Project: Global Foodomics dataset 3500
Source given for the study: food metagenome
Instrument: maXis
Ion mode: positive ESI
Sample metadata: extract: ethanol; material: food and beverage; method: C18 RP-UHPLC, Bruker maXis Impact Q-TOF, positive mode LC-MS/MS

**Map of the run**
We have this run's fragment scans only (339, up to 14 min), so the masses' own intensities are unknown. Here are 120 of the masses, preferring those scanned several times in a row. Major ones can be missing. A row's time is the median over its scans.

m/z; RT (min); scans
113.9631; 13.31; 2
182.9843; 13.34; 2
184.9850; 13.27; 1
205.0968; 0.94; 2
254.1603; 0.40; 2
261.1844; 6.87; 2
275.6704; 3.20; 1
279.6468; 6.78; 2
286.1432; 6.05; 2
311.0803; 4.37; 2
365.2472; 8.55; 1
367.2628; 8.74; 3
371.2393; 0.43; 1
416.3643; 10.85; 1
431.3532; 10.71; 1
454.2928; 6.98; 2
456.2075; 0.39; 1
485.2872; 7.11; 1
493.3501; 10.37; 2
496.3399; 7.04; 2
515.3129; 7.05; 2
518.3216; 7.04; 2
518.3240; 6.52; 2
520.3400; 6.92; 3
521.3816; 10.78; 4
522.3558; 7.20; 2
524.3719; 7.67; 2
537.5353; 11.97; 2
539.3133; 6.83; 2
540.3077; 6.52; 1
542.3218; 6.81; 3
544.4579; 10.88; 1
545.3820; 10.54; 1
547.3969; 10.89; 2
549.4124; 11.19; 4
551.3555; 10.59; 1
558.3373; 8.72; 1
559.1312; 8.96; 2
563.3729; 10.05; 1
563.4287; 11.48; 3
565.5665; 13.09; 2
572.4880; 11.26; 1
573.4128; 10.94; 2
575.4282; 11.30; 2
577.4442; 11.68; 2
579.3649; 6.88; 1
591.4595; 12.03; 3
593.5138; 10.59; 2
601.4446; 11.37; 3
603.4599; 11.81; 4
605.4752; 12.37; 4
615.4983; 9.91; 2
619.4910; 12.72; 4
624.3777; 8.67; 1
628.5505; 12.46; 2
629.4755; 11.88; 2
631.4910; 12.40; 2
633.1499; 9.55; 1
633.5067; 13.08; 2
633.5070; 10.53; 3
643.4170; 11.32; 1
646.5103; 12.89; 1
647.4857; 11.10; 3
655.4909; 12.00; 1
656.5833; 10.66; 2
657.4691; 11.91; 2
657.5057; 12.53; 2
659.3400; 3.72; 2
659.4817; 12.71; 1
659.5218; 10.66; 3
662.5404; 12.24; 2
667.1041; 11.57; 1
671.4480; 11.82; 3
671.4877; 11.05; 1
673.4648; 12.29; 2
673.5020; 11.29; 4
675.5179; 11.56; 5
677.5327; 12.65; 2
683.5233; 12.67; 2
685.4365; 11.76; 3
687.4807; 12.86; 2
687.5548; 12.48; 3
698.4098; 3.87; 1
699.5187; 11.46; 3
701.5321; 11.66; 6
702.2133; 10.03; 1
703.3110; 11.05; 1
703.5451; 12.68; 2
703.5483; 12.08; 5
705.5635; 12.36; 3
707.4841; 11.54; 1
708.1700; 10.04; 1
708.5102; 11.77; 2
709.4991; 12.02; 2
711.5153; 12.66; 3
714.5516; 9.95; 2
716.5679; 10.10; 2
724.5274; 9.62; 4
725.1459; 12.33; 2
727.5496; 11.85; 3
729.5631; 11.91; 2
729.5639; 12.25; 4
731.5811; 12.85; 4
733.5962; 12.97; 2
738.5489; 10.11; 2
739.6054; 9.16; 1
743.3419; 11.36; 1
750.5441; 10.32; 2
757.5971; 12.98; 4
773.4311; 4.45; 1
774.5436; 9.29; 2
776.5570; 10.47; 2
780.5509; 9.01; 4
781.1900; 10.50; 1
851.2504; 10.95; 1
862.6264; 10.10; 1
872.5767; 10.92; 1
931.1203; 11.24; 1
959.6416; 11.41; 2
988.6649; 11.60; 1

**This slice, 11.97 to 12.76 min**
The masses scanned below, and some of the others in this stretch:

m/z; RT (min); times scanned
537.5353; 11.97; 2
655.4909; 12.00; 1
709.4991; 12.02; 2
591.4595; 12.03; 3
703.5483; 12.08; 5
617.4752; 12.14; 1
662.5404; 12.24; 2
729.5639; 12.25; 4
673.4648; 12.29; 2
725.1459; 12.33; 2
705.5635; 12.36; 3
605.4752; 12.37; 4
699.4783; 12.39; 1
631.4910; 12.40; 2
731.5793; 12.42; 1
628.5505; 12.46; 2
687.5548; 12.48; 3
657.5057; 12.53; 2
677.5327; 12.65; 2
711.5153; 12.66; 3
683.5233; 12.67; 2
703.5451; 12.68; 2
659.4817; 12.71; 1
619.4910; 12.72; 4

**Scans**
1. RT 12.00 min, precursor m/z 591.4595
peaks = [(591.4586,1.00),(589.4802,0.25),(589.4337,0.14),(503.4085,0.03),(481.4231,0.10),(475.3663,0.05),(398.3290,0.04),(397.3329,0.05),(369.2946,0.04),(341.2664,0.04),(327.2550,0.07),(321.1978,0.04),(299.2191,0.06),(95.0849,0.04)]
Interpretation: Best ion formula, uncertain: C34H64NaO6+.

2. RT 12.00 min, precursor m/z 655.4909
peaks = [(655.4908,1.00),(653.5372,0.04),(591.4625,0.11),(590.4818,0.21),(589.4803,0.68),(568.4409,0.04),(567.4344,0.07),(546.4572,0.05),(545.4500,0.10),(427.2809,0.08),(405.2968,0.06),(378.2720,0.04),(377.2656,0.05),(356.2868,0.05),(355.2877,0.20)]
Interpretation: Likely formula C39H68O6 ([M+Na]+, ion C39H68NaO6+). Confidence 0.83. Likely class: Glycerolipids.
Peak formulas, by exact mass:
  377.2656 C21H38NaO4+
  405.2968 C23H42NaO4+
  427.2809 C25H40NaO4+
  567.4344 C35H60NaO4+ (loss of C4H8O2)
  591.4625 C36H63O6+ (loss of C3H5Na)
  655.4908 C39H68NaO6+ (precursor)

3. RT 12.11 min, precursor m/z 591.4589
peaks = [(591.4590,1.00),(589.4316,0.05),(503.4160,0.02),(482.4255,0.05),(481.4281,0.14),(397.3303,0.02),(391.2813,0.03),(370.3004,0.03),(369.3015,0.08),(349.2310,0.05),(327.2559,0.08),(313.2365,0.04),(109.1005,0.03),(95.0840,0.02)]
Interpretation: Composition C34H64NaO6+; not identified further. This scan alone may not settle the call.

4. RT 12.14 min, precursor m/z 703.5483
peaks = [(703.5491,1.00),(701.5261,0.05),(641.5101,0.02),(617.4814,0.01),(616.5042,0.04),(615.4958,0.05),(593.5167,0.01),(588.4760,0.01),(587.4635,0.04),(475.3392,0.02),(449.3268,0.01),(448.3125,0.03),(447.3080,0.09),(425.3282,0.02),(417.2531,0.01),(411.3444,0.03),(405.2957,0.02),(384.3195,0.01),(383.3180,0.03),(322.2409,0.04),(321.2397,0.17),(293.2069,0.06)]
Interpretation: Best ion formula, uncertain: C41H76NaO7+.
Peak formulas, by exact mass:
  293.2069 C16H30NaO3+
  321.2397 C18H34NaO3+
  405.2957 C23H42NaO4+
  447.3080 C25H44NaO5+
  475.3392 C27H48NaO5+
  587.4635 C35H64NaO5+
  703.5491 C41H76NaO7+ (precursor)

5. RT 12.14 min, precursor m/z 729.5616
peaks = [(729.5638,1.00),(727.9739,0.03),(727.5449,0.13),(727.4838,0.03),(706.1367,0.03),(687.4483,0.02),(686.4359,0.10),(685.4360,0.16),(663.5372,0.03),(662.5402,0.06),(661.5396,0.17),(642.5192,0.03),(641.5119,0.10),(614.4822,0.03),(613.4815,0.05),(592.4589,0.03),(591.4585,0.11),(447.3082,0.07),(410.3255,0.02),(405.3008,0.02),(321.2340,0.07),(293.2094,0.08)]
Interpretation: Best ion formula, uncertain: C43H78NaO7+. This scan alone may not settle the call.

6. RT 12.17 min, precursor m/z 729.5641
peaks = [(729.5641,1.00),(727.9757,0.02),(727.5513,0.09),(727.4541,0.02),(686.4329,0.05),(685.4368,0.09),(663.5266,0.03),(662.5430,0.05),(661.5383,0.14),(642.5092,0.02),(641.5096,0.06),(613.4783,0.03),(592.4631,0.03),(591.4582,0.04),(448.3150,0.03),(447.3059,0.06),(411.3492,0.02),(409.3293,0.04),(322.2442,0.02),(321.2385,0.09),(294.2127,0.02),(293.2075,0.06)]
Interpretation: Best ion formula, uncertain: C43H78NaO7+.
Peak formulas, by exact mass:
  293.2075 C16H30NaO3+
  321.2385 C18H34NaO3+
  447.3059 C25H44NaO5+
  613.4783 C37H66NaO5+
  729.5641 C43H78NaO7+ (precursor)

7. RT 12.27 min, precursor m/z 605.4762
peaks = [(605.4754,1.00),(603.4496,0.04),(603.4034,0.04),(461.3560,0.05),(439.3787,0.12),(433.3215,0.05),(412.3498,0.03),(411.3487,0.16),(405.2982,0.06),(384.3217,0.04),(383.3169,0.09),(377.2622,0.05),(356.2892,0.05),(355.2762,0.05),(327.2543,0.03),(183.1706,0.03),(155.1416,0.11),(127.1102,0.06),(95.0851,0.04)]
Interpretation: Composition C35H66NaO6+; not identified further. This scan alone may not settle the call.

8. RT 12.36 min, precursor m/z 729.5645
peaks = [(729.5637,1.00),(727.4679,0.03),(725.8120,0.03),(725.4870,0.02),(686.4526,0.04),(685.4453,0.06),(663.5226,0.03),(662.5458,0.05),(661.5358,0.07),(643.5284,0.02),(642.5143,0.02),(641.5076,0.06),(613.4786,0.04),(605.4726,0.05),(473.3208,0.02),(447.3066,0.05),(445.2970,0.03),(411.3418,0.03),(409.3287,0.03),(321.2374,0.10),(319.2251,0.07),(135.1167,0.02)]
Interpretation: Best ion formula, uncertain: C43H78NaO7+. This scan alone may not settle the call. Confidence 0.85.
Peak formulas, by exact mass:
  135.1167 C10H15+
  319.2251 C20H31O3+
  411.3418 C23H48NaO4+
  447.3066 C25H44NaO5+
  473.3208 C27H46NaO5+
  605.4726 C35H66NaO6+
  613.4786 C37H66NaO5+
  641.5076 C39H70NaO5+ (loss of C4H8O2)
  643.5284 C41H71O5+
  729.5637 C43H78NaO7+ (precursor)

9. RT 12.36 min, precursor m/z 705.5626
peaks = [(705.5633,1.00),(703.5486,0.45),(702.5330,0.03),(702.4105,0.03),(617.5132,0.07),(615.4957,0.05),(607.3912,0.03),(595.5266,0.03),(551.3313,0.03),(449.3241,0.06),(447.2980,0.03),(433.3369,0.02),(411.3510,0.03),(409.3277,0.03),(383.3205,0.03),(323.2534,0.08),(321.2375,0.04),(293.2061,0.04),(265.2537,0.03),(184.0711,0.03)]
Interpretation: Best ion formula, uncertain: C41H78NaO7+. This scan alone may not settle the call.

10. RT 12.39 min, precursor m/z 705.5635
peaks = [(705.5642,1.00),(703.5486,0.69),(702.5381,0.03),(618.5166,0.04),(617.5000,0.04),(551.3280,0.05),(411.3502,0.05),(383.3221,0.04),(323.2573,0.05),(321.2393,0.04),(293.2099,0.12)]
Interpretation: Best ion formula, uncertain: C41H78NaO7+. This scan alone may not settle the call.

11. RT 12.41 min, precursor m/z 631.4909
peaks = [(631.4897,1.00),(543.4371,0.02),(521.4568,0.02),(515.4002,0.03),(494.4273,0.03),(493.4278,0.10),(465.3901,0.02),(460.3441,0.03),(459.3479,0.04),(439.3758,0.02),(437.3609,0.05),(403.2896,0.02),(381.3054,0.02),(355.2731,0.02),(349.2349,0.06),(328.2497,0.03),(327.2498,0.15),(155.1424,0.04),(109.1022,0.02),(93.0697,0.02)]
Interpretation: Best ion formula, uncertain: C37H68NaO6+.
Peak formulas, by exact mass:
  93.0697 C7H9+
  155.1424 C10H19O+
  327.2498 C17H36NaO4+
  437.3609 C27H49O4+
  465.3901 C27H54NaO4+
  521.4568 C33H61O4+
  631.4897 C37H68NaO6+ (precursor)

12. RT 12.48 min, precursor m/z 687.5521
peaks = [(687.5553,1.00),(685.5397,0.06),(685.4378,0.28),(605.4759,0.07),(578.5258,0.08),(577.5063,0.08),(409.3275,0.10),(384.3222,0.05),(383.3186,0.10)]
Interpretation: Best ion formula, uncertain: C41H76NaO6+. This scan alone may not settle the call.

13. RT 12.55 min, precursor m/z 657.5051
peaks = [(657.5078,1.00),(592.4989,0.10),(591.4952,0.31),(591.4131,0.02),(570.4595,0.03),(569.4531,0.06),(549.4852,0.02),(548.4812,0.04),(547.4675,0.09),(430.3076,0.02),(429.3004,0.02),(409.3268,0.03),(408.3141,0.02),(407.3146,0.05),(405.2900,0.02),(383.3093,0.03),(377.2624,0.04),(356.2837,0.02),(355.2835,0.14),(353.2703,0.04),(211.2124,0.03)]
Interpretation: Likely formula C39H70O6 ([M+Na]+, ion C39H70NaO6+). Confidence 0.94. Likely class: Glycerolipids.
Peak formulas, by exact mass:
  355.2835 C21H39O4+
  407.3146 C25H43O4+
  409.3268 C23H46NaO4+
  547.4675 C33H64NaO4+
  657.5078 C39H70NaO6+ (precursor)

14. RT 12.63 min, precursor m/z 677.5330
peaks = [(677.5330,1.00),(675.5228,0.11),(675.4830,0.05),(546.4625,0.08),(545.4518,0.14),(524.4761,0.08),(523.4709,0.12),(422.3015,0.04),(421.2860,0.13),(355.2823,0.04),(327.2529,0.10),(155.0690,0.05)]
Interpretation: Best ion formula, uncertain: C39H74NaO7+.
Peak formulas, by exact mass:
  155.0690 C8H11O3+
  327.2529 C19H35O4+
  355.2823 C21H39O4+
  523.4709 C33H63O4+
  545.4518 C33H62NaO4+
  677.5330 C39H74NaO7+ (precursor)

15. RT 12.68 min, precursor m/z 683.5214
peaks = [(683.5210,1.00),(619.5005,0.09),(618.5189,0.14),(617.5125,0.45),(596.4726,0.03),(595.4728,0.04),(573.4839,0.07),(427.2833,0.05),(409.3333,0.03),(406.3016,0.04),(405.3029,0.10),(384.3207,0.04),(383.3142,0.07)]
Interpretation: Best ion formula, uncertain: C41H72NaO6+.
Peak formulas, by exact mass:
  383.3142 C23H43O4+
  595.4728 C39H63O4+
  617.5125 C39H69O5+ (loss of C2H3NaO)
  683.5210 C41H72NaO6+ (precursor)

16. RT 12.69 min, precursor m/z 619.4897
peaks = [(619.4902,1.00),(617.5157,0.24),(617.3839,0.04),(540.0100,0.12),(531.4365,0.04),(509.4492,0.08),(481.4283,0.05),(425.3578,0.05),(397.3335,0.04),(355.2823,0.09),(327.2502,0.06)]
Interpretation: Best ion formula, uncertain: C36H68NaO6+.

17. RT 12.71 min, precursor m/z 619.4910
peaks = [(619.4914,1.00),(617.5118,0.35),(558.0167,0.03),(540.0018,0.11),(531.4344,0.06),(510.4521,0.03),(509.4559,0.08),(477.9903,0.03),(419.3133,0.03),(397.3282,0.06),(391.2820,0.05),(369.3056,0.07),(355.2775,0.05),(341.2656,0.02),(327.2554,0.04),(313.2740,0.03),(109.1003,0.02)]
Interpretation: Composition C36H68NaO6+; not identified further.

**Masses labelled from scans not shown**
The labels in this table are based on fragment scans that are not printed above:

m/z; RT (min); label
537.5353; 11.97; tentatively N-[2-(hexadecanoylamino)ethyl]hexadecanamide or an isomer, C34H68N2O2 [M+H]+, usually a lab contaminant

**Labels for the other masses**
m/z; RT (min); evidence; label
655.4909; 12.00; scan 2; probably C39H68O6 [M+Na]+
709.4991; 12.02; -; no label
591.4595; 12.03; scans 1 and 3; tentatively C34H64NaO6+
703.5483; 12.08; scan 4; tentatively C41H76NaO7+
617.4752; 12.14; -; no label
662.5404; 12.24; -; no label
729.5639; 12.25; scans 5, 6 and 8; tentatively C43H78NaO7+
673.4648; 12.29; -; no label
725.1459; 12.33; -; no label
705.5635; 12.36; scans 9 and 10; tentatively C41H78NaO7+
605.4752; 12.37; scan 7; probably C35H66NaO6+
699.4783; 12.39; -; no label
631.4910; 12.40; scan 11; tentatively C37H68NaO6+
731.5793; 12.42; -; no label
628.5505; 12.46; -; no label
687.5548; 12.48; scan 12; tentatively C41H76NaO6+
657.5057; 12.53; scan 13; probably C39H70O6 [M+Na]+
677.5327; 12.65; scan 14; tentatively C39H74NaO7+
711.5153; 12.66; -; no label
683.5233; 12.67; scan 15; tentatively C41H72NaO6+
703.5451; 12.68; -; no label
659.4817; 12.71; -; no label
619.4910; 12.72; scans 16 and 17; tentatively C36H68NaO6+